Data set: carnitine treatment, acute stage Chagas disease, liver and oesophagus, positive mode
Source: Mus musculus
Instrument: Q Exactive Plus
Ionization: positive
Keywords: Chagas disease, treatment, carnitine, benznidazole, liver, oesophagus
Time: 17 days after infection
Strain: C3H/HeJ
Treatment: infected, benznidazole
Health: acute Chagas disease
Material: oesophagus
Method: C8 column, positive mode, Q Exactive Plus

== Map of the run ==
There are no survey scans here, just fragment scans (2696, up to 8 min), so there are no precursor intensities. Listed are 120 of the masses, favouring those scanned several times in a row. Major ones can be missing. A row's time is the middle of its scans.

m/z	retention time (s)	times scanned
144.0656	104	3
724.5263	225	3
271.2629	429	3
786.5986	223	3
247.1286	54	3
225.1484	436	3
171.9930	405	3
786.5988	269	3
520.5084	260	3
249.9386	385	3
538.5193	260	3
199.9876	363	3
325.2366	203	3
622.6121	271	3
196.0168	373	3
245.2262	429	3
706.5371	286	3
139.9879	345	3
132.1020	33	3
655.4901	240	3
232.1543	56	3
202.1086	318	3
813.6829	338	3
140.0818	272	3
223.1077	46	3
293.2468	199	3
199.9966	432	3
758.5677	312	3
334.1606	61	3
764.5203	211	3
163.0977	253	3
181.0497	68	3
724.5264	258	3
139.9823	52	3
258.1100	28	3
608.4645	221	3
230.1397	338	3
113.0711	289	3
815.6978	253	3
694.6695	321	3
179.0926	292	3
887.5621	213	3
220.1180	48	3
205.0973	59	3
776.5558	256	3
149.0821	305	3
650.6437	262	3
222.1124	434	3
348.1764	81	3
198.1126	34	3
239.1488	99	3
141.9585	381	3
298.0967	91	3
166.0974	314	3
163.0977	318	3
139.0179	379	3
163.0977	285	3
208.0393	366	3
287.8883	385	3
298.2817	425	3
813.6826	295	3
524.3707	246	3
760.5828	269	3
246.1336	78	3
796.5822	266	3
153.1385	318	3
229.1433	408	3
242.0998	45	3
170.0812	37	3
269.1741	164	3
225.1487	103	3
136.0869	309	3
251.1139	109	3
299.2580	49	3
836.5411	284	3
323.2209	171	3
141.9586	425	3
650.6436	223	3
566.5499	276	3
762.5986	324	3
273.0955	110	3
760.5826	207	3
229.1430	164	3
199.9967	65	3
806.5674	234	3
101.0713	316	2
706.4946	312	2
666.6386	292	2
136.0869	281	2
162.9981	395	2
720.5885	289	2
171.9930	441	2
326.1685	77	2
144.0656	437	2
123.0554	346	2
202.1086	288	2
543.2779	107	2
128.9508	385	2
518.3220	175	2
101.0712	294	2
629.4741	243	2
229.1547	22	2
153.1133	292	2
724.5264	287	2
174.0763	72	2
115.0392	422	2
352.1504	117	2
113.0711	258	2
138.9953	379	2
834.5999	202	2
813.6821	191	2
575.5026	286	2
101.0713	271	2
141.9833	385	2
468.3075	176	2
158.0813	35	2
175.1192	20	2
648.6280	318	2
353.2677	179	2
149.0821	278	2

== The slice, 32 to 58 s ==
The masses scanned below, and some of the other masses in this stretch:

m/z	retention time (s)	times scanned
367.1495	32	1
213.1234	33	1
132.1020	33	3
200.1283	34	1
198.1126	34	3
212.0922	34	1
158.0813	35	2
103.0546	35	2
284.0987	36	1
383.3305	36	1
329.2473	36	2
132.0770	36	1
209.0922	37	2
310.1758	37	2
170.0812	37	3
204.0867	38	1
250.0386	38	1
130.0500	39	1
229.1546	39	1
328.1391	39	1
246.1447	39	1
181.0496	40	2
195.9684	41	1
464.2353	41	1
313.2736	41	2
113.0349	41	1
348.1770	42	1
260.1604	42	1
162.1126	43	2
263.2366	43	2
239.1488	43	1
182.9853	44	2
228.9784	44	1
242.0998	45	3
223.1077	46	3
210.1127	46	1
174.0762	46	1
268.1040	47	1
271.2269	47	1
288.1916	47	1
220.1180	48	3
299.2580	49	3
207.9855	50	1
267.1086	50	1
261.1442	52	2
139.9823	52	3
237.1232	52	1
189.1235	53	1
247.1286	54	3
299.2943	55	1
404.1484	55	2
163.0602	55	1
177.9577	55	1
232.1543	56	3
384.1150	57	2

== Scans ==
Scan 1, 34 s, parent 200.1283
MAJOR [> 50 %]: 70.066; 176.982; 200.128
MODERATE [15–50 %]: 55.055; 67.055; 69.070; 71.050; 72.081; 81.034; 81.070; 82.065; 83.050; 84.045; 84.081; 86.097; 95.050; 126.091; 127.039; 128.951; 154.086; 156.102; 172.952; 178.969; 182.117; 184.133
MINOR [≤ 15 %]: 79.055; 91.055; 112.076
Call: Best ion formula, uncertain: C10H18NO3+. Estimated probability 0.78.
Annotated peaks: 55.055 C4H7+ (loss of C6H11NO3) | 67.055 C5H7+ (loss of C5H11NO3) | 69.070 C5H9+ (loss of C5H9NO3) | 70.066 C4H8N+ (loss of C6H10O3) | 71.050 C4H7O+ (loss of C6H11NO2) | 72.081 C4H10N+ (loss of C6H8O3) | 79.055 C6H7+ (loss of C4H11NO3) | 81.034 C5H5O+ (loss of C5H13NO2) | 81.070 C6H9+ (loss of C4H9NO3) | 82.065 C5H8N+ (loss of C5H10O3) | 83.050 C5H7O+ (loss of C5H11NO2) | 84.045 C4H6NO+ (loss of C6H12O2) | 84.081 C5H10N+ (loss of C5H8O3) | 86.097 C5H12N+ (loss of C5H6O3) | 91.055 C7H7+ | 95.050 C6H7O+ (loss of C4H11NO2) | 112.076 C6H10NO+ (loss of C4H8O2) | 126.091 C7H12NO+ (loss of C3H6O2) | 127.039 C6H7O3+ (loss of C4H11N) | 154.086 C8H12NO2+ (loss of C2H6O) | 156.102 C8H14NO2+ (loss of C2H4O) | 182.117 C10H16NO2+ (loss of H2O) | 200.128 C10H18NO3+ precursor

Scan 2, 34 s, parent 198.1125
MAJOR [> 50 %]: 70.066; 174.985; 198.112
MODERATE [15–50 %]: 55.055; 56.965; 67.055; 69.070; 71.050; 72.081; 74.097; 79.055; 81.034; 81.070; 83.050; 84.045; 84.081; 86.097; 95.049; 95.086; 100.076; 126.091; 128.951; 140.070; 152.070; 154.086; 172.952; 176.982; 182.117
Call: Ion formula C10H16NO3+; adduct and structure open. Estimated probability 0.92.
Ranked candidates for C10H12O3 [M+NH4]+: Coniferyl alcohol, COc1cc(C=CCO)ccc1O: 0.11 | other: 0.89
Annotated peaks: 55.055 C4H7+ (loss of C6H9NO3) | 67.055 C5H7+ (loss of C5H9NO3) | 69.070 C5H9+ (loss of C5H7NO3) | 70.066 C4H8N+ (loss of C6H8O3) | 71.050 C4H7O+ (loss of C6H9NO2) | 72.081 C4H10N+ (loss of C6H6O3) | 74.097 C4H12N+ (loss of C6H4O3) | 79.055 C6H7+ (loss of C4H9NO3) | 81.034 C5H5O+ (loss of C5H11NO2) | 81.070 C6H9+ (loss of C4H7NO3) | 83.050 C5H7O+ (loss of C5H9NO2) | 84.045 C4H6NO+ (loss of C6H10O2) | 84.081 C5H10N+ (loss of C5H6O3) | 86.097 C5H12N+ (loss of C5H4O3) | 95.049 C6H7O+ (loss of C4H9NO2) | 95.086 C7H11+ (loss of C3H5NO3) | 100.076 C5H10NO+ (loss of C5H6O2) | 126.091 C7H12NO+ (loss of C3H4O2) | 140.070 C7H10NO2+ (loss of C3H6O) | 152.070 C8H10NO2+ (loss of C2H6O) | 154.086 C8H12NO2+ (loss of C2H4O) | 198.112 C10H16NO3+ precursor

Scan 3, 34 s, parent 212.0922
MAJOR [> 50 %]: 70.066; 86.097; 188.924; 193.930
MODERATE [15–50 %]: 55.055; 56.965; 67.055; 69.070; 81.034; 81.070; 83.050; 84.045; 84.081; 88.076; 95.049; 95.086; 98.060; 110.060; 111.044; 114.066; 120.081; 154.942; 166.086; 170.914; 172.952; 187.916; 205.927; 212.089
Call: Best ion formula, uncertain: C10H14NO4+. A better scan would help confirm this. Estimated probability 0.89.
Annotated peaks: 55.055 C4H7+ (loss of C6H7NO4) | 67.055 C5H7+ (loss of C5H7NO4) | 69.070 C5H9+ (loss of C5H5NO4) | 70.066 C4H8N+ (loss of C6H6O4) | 81.034 C5H5O+ (loss of C5H9NO3) | 81.070 C6H9+ (loss of C4H5NO4) | 83.050 C5H7O+ (loss of C5H7NO3) | 84.045 C4H6NO+ (loss of C6H8O3) | 84.081 C5H10N+ (loss of C5H4O4) | 88.076 C4H10NO+ (loss of C6H4O3) | 95.049 C6H7O+ (loss of C4H7NO3) | 95.086 C7H11+ (loss of C3H3NO4) | 98.060 C5H8NO+ (loss of C5H6O3) | 110.060 C6H8NO+ (loss of C4H6O3) | 111.044 C6H7O2+ (loss of C4H7NO2) | 120.081 C8H10N+ (loss of C2H4O4) | 166.086 C9H12NO2+ (loss of CH2O2)

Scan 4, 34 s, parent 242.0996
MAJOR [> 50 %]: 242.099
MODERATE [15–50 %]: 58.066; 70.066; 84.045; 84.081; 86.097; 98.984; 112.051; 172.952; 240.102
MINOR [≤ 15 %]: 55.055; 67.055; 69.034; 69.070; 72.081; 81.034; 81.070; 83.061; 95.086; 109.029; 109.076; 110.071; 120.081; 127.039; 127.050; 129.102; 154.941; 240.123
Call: Best ion formula, uncertain: C9H17NNaO5+. Estimated probability 0.71.
Ranked candidates for C9H17NO5 [M+Na]+: pantothenic acid, CC(C)(CO)C(O)C(=O)NCCC(=O)O: 0.17 | other: 0.83
Annotated peaks: 55.055 C4H7+ (loss of C5H10NNaO5) | 58.066 C3H8N+ (loss of C6H9NaO5) | 67.055 C5H7+ (loss of C4H10NNaO5) | 69.034 C4H5O+ (loss of C5H12NNaO4) | 69.070 C5H9+ (loss of C4H8NNaO5) | 70.066 C4H8N+ (loss of C5H9NaO5) | 72.081 C4H10N+ (loss of C5H7NaO5) | 81.034 C5H5O+ | 81.070 C6H9+ (loss of C3H8NNaO5) | 84.045 C4H6NO+ (loss of C5H11NaO4) | 84.081 C5H10N+ (loss of C4H7NaO5) | 86.097 C5H12N+ (loss of C4H5NaO5) | 95.086 C7H11+ (loss of C2H6NNaO5) | 109.029 C6H5O2+ | 120.081 C8H10N+ | 127.039 C6H7O3+ | 242.099 C9H17NNaO5+ precursor

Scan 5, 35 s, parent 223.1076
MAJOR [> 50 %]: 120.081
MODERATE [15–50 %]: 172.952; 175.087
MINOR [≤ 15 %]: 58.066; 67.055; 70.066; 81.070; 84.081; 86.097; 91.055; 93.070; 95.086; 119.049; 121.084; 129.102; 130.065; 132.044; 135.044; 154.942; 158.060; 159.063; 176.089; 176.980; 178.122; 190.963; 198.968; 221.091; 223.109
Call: Best ion formula, uncertain: C11H15N2O3+. Estimated probability 0.53.
Annotated peaks: 58.066 C3H8N+ (loss of C8H7NO3) | 67.055 C5H7+ (loss of C6H8N2O3) | 70.066 C4H8N+ (loss of C7H7NO3) | 81.070 C6H9+ (loss of C5H6N2O3) | 84.081 C5H10N+ (loss of C6H5NO3) | 86.097 C5H12N+ (loss of C6H3NO3) | 91.055 C7H7+ (loss of C4H8N2O3) | 93.070 C7H9+ (loss of C4H6N2O3) | 95.086 C7H11+ (loss of C4H4N2O3) | 119.049 C8H7O+ (loss of C3H8N2O2) | 120.081 C8H10N+ (loss of C3H5NO3) | 130.065 C9H8N+ (loss of C2H7NO3) | 132.044 C8H6NO+ (loss of C3H9NO2) | 135.044 C8H7O2+ (loss of C3H8N2O) | 158.060 C10H8NO+ | 175.087 C10H11N2O+ (loss of CH4O2) | 223.109 C11H15N2O3+ precursor

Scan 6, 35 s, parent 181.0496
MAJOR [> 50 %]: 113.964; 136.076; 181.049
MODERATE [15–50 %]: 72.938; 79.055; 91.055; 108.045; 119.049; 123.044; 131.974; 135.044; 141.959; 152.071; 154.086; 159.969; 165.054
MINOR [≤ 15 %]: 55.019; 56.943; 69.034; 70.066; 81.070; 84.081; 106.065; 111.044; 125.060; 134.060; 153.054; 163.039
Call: Losses from the precursor: H2O to 163.039, CO to 153.054, CH2O2 to 135.044. Small ions: 125.060 C7H9O2+, 123.044 C7H7O2+, 111.044 C6H7O2+, 108.045 C6H6NO+, 91.055 C7H7+, 79.055 C6H7+, 69.034 C4H5O+, 55.019 C3H3O+. Often a marker: 91.055 (benzyl or tropylium); isomers are possible.

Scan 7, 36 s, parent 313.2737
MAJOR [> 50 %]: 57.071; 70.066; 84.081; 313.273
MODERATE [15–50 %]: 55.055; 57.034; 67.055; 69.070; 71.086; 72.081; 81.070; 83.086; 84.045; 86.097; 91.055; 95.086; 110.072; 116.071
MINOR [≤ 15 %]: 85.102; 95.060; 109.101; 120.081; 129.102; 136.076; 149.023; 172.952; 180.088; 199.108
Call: Small ions: 110.072 C5H8N3+, 109.101 C8H13+, 95.086 C7H11+, 95.060 C5H7N2+, 91.055 C7H7+, 86.097 C5H12N+, 85.102 C6H13+, 84.081 C5H10N+, 84.045 C4H6NO+, 83.086 C6H11+, 81.070 C6H9+, 72.081 C4H10N+, 71.086 C5H11+, 70.066 C4H8N+, 69.070 C5H9+, 67.055 C5H7+, 57.071 C4H9+, 57.034 C3H5O+, 55.055 C4H7+. Often a marker: 110.072 (histidine immonium), 91.055 (benzyl or tropylium), 86.097 (leucine or isoleucine immonium); isomers are possible.

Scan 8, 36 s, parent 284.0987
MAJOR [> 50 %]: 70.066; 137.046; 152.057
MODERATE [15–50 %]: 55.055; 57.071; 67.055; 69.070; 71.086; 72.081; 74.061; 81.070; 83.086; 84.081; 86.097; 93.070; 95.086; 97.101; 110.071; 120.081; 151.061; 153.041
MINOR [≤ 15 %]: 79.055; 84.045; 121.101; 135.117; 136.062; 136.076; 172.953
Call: Ion C10H14N5O5+, likely [M+H]+ of C10H13N5O5; structure open. Estimated probability 0.84. Class: Purine nucleosides. A better scan would help confirm this.
Ranked candidates for C10H13N5O5 [M+H]+: Guanosine, Nc1nc2c(ncn2C2OC(CO)C(O)C2O)c(=O)[nH]1: 0.35 | other: 0.65
Annotated peaks: 55.055 C4H7+ | 57.071 C4H9+ | 67.055 C5H7+ | 69.070 C5H9+ | 70.066 C4H8N+ | 71.086 C5H11+ | 72.081 C4H10N+ | 74.061 C3H8NO+ | 79.055 C6H7+ | 81.070 C6H9+ | 83.086 C6H11+ | 84.045 C4H6NO+ | 84.081 C5H10N+ | 93.070 C7H9+ (loss of C3H5N5O5) | 95.086 C7H11+ (loss of C3H3N5O5) | 97.101 C7H13+ (loss of C3HN5O5) | 110.071 C5H8N3+ (loss of C5H6N2O5) | 120.081 C8H10N+ (loss of C2H4N4O5) | 136.062 C5H6N5+ (loss of C5H8O5) | 136.076 C8H10NO+ (loss of C2H4N4O4) | 152.057 C5H6N5O+ (loss of C5H8O4) | 153.041 C5H5N4O2+ (loss of C5H9NO3)

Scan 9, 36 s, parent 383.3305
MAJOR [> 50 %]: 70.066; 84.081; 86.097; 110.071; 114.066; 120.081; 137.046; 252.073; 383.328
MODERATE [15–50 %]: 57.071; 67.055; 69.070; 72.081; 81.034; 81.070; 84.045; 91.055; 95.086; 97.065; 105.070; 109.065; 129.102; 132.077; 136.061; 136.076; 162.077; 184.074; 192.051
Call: Small ions: 136.076 C8H10NO+, 120.081 C8H10N+, 114.066 C4H8N3O+, 110.071 C5H8N3+, 109.065 C7H9O+, 105.070 C8H9+, 97.065 C6H9O+, 95.086 C7H11+, 91.055 C7H7+, 86.097 C5H12N+, 84.081 C5H10N+, 84.045 C4H6NO+, 81.070 C6H9+, 81.034 C5H5O+, 72.081 C4H10N+, 70.066 C4H8N+, 69.070 C5H9+, 67.055 C5H7+, 57.071 C4H9+. Often a marker: 136.076 (tyrosine immonium), 120.081 (phenylalanine immonium), 110.071 (histidine immonium); isomers are possible.

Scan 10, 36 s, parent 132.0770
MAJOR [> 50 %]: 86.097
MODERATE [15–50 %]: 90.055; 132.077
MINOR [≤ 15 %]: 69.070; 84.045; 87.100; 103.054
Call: Ion formula C4H10N3O2+; adduct and structure open. Much of the strong signal is not assigned to this ion.

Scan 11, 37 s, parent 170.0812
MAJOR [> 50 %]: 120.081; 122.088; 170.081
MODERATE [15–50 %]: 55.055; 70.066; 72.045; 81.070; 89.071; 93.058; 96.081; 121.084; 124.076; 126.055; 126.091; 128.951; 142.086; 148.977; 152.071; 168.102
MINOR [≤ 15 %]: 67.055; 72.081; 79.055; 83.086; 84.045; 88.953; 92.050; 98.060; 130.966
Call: Ion C8H12NO3+, likely [M+H]+ of C8H11NO3; structure open. A better scan would help confirm this. Estimated probability 0.79.
Ranked candidates for C8H11NO3 [M+H]+: pyridoxine, Cc1ncc(CO)c(CO)c1O: 0.18 | 1-(2-hydroxyethyl)-5-(hydroxymethyl)pyrrole-2-carbaldehyde, O=Cc1ccc(CO)n1CCO: 0.04 | other: 0.78
Annotated peaks: 55.055 C4H7+ (loss of C4H5NO3) | 67.055 C5H7+ (loss of C3H5NO3) | 70.066 C4H8N+ (loss of C4H4O3) | 72.045 C3H6NO+ (loss of C5H6O2) | 72.081 C4H10N+ (loss of C4H2O3) | 79.055 C6H7+ (loss of C2H5NO3) | 81.070 C6H9+ (loss of C2H3NO3) | 83.086 C6H11+ (loss of C2HNO3) | 84.045 C4H6NO+ (loss of C4H6O2) | 92.050 C6H6N+ (loss of C2H6O3) | 93.058 C6H7N+• | 96.081 C6H10N+ (loss of C2H2O3) | 98.060 C5H8NO+ (loss of C3H4O2) | 124.076 C7H10NO+ (loss of CH2O2) | 126.055 C6H8NO2+ (loss of C2H4O) | 126.091 C7H12NO+ (loss of CO2) | 142.086 C7H12NO2+ (loss of CO) | 152.071 C8H10NO2+ (loss of H2O) | 170.081 C8H12NO3+ precursor

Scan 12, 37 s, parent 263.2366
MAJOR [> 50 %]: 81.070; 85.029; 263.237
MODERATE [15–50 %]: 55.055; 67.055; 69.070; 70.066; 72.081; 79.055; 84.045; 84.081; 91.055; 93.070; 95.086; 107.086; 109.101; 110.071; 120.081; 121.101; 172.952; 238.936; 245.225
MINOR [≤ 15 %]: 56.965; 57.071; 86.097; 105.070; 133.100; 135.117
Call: Small ions: 135.117 C10H15+, 109.101 C8H13+, 107.086 C8H11+, 105.070 C8H9+, 95.086 C7H11+, 93.070 C7H9+, 91.055 C7H7+, 81.070 C6H9+, 79.055 C6H7+, 69.070 C5H9+, 67.055 C5H7+, 57.071 C4H9+, 55.055 C4H7+. Often a marker: 91.055 (benzyl or tropylium); isomers are possible.

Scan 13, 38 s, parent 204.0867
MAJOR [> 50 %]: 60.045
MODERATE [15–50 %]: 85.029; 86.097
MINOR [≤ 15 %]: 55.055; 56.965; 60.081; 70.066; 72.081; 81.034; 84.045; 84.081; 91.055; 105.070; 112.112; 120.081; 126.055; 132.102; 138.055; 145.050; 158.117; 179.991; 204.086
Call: Ion formula C8H14NO5+; adduct and structure open. A better scan would help confirm this. Estimated probability 0.97.
Ranked candidates for C8H15NO6 [M+H-H2O]+: N-Acetyl-glucopyranosylamine, CC(=O)NC1OC(CO)C(O)C(O)C1O: 0.09 | N-acetylglucosamine, CC(=O)NC1C(O)OC(CO)C(O)C1O: 0.03 | other: 0.88
Annotated peaks: 60.045 C2H6NO+ (loss of C6H8O4) | 60.081 C3H10N+ (loss of C5H4O5) | 72.081 C4H10N+ (loss of C4H4O5) | 81.034 C5H5O+ (loss of C3H9NO4) | 84.045 C4H6NO+ (loss of C4H8O4) | 84.081 C5H10N+ (loss of C3H4O5) | 85.029 C4H5O2+ (loss of C4H9NO3) | 86.097 C5H12N+ (loss of C3H2O5) | 91.055 C7H7+ | 132.102 C6H14NO2+ (loss of C2O3) | 145.050 C6H9O4+ (loss of C2H5NO) | 204.086 C8H14NO5+ precursor

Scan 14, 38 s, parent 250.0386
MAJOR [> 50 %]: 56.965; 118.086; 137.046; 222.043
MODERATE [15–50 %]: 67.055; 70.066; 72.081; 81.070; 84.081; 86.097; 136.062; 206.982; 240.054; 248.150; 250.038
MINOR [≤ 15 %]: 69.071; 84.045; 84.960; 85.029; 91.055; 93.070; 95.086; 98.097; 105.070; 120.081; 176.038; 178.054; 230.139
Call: Losses from the precursor: C2H2O3 to 176.038. Small ions: 105.070 C8H9+, 98.097 C6H12N+, 95.086 C7H11+, 93.070 C7H9+, 91.055 C7H7+, 85.029 C4H5O2+, 84.081 C5H10N+, 84.045 C4H6NO+, 81.070 C6H9+, 72.081 C4H10N+, 70.066 C4H8N+, 69.071 C5H9+, 67.055 C5H7+. Often a marker: 84.081 (lysine or pipecolate immonium), 70.066 (proline immonium); isomers are possible.

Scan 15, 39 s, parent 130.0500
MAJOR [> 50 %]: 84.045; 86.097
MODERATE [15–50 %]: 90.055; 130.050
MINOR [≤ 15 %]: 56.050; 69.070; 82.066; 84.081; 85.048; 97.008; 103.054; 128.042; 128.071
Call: [M+H]+ of C5H7NO3; probably Pyroglutamic acid, O=C1CCC(C(=O)O)N1 or a near isomer. Estimated probability 0.75. Class: Carboxylic acids and derivatives.
Ranked candidates for C5H7NO3 [M+H]+: Pyroglutamic acid, O=C1CCC(C(=O)O)N1: 0.38 | 4-hydroxy-2,3-dihydro-1H-pyrrole-2-carboxylic acid, O=C(O)C1CC(O)=CN1: 0.03 | other: 0.59
Annotated peaks: 56.050 C3H6N+ (loss of C2H2O3) | 84.045 C4H6NO+ (loss of CH2O2) | 130.050 C5H8NO3+ precursor

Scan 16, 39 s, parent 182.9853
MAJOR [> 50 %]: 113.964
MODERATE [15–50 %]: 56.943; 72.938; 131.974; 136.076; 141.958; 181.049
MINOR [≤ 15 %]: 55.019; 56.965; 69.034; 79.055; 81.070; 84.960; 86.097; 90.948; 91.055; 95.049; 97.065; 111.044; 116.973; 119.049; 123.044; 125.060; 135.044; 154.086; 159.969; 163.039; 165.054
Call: Likely iron adduct ion: FeC5H7N2O2+. Estimated probability 0.76.

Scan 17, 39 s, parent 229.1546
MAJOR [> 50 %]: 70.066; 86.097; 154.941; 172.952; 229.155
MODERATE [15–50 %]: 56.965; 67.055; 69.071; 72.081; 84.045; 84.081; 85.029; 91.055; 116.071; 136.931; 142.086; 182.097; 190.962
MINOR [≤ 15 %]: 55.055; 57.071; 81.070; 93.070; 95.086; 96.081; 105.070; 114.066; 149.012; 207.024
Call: Ion C11H21N2O3+, likely [M+H]+ of C11H20N2O3; structure open. A better scan would help confirm this. Estimated probability 0.72.
Ranked candidates: isoproterenol, CC(C)NCC(O)c1ccc(O)c(O)c1 as [M+NH4]+: 0.14 | Tmap, CC(C(=O)N1CCCC1C(=O)[O-])[N+](C)(C)C as [M]+: 0.04 | Leucylproline, CC(C)CC(N)C(=O)N1CCCC1C(=O)O as [M+H]+: 0.04 | other: 0.78
Annotated peaks: 55.055 C4H7+ (loss of C7H14N2O3) | 57.071 C4H9+ (loss of C7H12N2O3) | 67.055 C5H7+ (loss of C6H14N2O3) | 69.071 C5H9+ (loss of C6H12N2O3) | 70.066 C4H8N+ (loss of C7H13NO3) | 72.081 C4H10N+ (loss of C7H11NO3) | 81.070 C6H9+ (loss of C5H12N2O3) | 84.045 C4H6NO+ (loss of C7H15NO2) | 84.081 C5H10N+ (loss of C6H11NO3) | 85.029 C4H5O2+ (loss of C7H16N2O) | 86.097 C5H12N+ (loss of C6H9NO3) | 91.055 C7H7+ | 93.070 C7H9+ (loss of C4H12N2O3) | 95.086 C7H11+ (loss of C4H10N2O3) | 96.081 C6H10N+ (loss of C5H11NO3) | 105.070 C8H9+ | 116.071 C5H10NO2+ (loss of C6H11NO) | 142.086 C7H12NO2+ (loss of C4H9NO) | 229.155 C11H21N2O3+ precursor

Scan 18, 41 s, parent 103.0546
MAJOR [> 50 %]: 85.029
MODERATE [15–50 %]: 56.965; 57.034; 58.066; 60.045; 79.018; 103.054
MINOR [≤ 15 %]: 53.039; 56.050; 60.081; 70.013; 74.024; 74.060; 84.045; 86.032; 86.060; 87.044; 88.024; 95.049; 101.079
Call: Unknown.

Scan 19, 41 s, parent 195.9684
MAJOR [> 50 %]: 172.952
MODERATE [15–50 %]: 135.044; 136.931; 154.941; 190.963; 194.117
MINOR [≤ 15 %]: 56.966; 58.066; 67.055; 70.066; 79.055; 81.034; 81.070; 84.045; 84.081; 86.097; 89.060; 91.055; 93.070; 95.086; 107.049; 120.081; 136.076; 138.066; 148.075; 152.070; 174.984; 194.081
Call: Likely metal adduct ion. Estimated probability 0.55.

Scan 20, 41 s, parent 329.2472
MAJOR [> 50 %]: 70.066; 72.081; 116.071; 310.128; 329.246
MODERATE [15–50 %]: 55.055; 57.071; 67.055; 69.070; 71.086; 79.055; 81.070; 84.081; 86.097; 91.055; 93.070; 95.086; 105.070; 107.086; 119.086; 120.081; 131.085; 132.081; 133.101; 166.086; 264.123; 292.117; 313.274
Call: Small ions: 133.101 C10H13+, 131.085 C10H11+, 120.081 C8H10N+, 119.086 C9H11+, 116.071 C5H10NO2+, 107.086 C8H11+, 105.070 C8H9+, 95.086 C7H11+, 93.070 C7H9+, 91.055 C7H7+, 86.097 C5H12N+, 84.081 C5H10N+, 81.070 C6H9+, 79.055 C6H7+, 72.081 C4H10N+, 71.086 C5H11+, 70.066 C4H8N+, 69.070 C5H9+, 67.055 C5H7+, 57.071 C4H9+, 55.055 C4H7+. Often a marker: 120.081 (phenylalanine immonium), 91.055 (benzyl or tropylium), 84.081 (lysine or pipecolate immonium); isomers are possible.

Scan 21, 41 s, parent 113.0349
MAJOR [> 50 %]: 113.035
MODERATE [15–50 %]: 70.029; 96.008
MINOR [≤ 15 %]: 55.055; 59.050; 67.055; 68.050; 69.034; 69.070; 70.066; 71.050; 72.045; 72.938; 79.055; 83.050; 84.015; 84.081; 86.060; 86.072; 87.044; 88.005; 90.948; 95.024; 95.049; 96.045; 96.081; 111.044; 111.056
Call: Ion C4H5N2O2+, likely [M+H]+ of C4H4N2O2; structure open.

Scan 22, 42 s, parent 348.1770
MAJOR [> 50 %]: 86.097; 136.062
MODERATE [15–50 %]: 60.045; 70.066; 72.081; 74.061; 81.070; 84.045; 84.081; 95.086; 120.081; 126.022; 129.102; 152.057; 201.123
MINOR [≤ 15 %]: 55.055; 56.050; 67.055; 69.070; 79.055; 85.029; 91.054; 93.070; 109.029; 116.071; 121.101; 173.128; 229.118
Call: Ion C14H26N3O7+, likely [M+H]+ of C14H25N3O7; structure open. Estimated probability 0.80.
Ranked candidates for C14H25N3O7 [M+H]+: Thr-Asp-Leu, CC(C)CC(NC(=O)C(CC(=O)O)NC(=O)C(N)C(C)O)C(=O)O: 0.08 | Thr-Asp-Ile, CCC(C)C(NC(=O)C(CC(=O)O)NC(=O)C(N)C(C)O)C(=O)O: 0.05 | Ser-Glu-Leu, CC(C)CC(NC(=O)C(CCC(=O)O)NC(=O)C(N)CO)C(=O)O: 0.05 | other: 0.82
Annotated peaks: 55.055 C4H7+ | 56.050 C3H6N+ | 60.045 C2H6NO+ | 67.055 C5H7+ | 69.070 C5H9+ | 70.066 C4H8N+ | 72.081 C4H10N+ | 74.061 C3H8NO+ | 79.055 C6H7+ | 81.070 C6H9+ | 84.045 C4H6NO+ | 84.081 C5H10N+ | 85.029 C4H5O2+ | 86.097 C5H12N+ | 91.054 C7H7+ | 93.070 C7H9+ | 95.086 C7H11+ | 109.029 C6H5O2+ | 116.071 C5H10NO2+ | 120.081 C8H10N+ | 129.102 C6H13N2O+ | 136.062 C4H10NO4+ | 152.057 C4H10NO5+ (loss of C10H16N2O2) | 173.128 C8H17N2O2+ (loss of C6H9NO5) | 201.123 C9H17N2O3+ (loss of C5H9NO4)

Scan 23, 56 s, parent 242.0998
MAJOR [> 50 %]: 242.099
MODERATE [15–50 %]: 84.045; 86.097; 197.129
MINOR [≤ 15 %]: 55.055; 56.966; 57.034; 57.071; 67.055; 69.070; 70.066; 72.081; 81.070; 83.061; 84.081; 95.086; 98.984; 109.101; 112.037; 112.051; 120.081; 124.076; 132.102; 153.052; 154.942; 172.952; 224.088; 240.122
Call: Ion C9H17NNaO5+, likely [M+Na]+ of C9H17NO5; structure open. A better scan would help confirm this. Estimated probability 0.77.
Ranked candidates for C9H17NO5 [M+Na]+: pantothenic acid, CC(C)(CO)C(O)C(=O)NCCC(=O)O: 0.10 | 3-[(2,4-dihydroxy-4-methylpentanoyl)amino]propanoic acid, CC(C)(O)CC(O)C(=O)NCCC(=O)O: 0.04 | other: 0.86
Annotated peaks: 55.055 C4H7+ (loss of C5H10NNaO5) | 57.034 C3H5O+ (loss of C6H12NNaO4) | 57.071 C4H9+ (loss of C5H8NNaO5) | 67.055 C5H7+ (loss of C4H10NNaO5) | 69.070 C5H9+ (loss of C4H8NNaO5) | 70.066 C4H8N+ (loss of C5H9NaO5) | 72.081 C4H10N+ (loss of C5H7NaO5) | 81.070 C6H9+ (loss of C3H8NNaO5) | 84.045 C4H6NO+ (loss of C5H11NaO4) | 84.081 C5H10N+ (loss of C4H7NaO5) | 86.097 C5H12N+ (loss of C4H5NaO5) | 95.086 C7H11+ (loss of C2H6NNaO5) | 109.101 C8H13+ (loss of CH4NNaO5) | 112.037 C3H7NNaO2+ (loss of C6H10O3) | 120.081 C8H10N+ | 124.076 C7H10NO+ | 132.102 C6H14NO2+ (loss of C3H3NaO3) | 153.052 C6H10NaO3+ (loss of C3H7NO2) | 242.099 C9H17NNaO5+ precursor

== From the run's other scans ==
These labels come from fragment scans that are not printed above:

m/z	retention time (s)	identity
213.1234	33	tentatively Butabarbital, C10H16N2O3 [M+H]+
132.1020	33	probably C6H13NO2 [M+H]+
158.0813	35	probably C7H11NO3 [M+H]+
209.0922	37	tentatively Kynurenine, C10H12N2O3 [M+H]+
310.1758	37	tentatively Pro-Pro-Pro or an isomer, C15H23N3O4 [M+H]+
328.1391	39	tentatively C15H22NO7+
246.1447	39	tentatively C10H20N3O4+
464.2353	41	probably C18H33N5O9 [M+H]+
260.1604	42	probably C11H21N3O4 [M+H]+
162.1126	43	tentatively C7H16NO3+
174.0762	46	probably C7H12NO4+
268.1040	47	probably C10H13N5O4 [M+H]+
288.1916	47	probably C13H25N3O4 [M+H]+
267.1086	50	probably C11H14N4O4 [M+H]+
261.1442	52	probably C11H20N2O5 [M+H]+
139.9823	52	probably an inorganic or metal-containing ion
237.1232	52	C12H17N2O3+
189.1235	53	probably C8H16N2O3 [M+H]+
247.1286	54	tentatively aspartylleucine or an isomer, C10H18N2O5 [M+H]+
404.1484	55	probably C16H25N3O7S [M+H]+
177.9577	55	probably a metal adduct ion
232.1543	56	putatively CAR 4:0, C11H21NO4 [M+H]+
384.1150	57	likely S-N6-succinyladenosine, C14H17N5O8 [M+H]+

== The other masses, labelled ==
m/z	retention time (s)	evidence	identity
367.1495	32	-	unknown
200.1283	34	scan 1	tentatively C10H18NO3+
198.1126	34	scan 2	C10H16NO3+
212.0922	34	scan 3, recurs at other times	tentatively C10H14NO4+ (perhaps background, or a peak's tail)
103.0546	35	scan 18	unknown
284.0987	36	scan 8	probably C10H13N5O5 [M+H]+
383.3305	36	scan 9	unknown
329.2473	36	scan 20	unknown
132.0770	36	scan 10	probably C4H10N3O2+ (the spectrum may be mixed)
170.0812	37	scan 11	probably C8H11NO3 [M+H]+
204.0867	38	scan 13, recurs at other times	probably C8H14NO5+ (perhaps background, or a peak's tail)
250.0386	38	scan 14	unknown
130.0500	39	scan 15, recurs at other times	likely Pyroglutamic acid or an isomer, C5H7NO3 [M+H]+ (perhaps background, or a peak's tail)
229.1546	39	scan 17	probably C11H20N2O3 [M+H]+
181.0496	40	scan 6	unknown
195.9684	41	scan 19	probably a metal adduct ion
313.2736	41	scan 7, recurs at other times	unknown (perhaps background, or a peak's tail)
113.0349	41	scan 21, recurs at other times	probably C4H4N2O2 [M+H]+ (perhaps background, or a peak's tail)
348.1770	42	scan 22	probably C14H25N3O7 [M+H]+
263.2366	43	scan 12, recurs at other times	unknown (perhaps background, or a peak's tail)
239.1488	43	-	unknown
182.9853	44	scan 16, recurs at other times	probably an iron adduct ion (perhaps background, or a peak's tail)
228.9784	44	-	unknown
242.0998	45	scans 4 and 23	probably C9H17NO5 [M+Na]+
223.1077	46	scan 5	tentatively C11H15N2O3+
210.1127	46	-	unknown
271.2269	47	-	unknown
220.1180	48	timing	probably [M+H]+ of the molecule that gives 242.0998 (C9H17NO5)
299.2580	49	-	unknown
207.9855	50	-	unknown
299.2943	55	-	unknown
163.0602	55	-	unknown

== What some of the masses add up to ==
- At 45 s, 2 masses probably come from one molecule, C9H17NO5: 242.0998 [M+Na]+ and 220.1180 [M+H]+.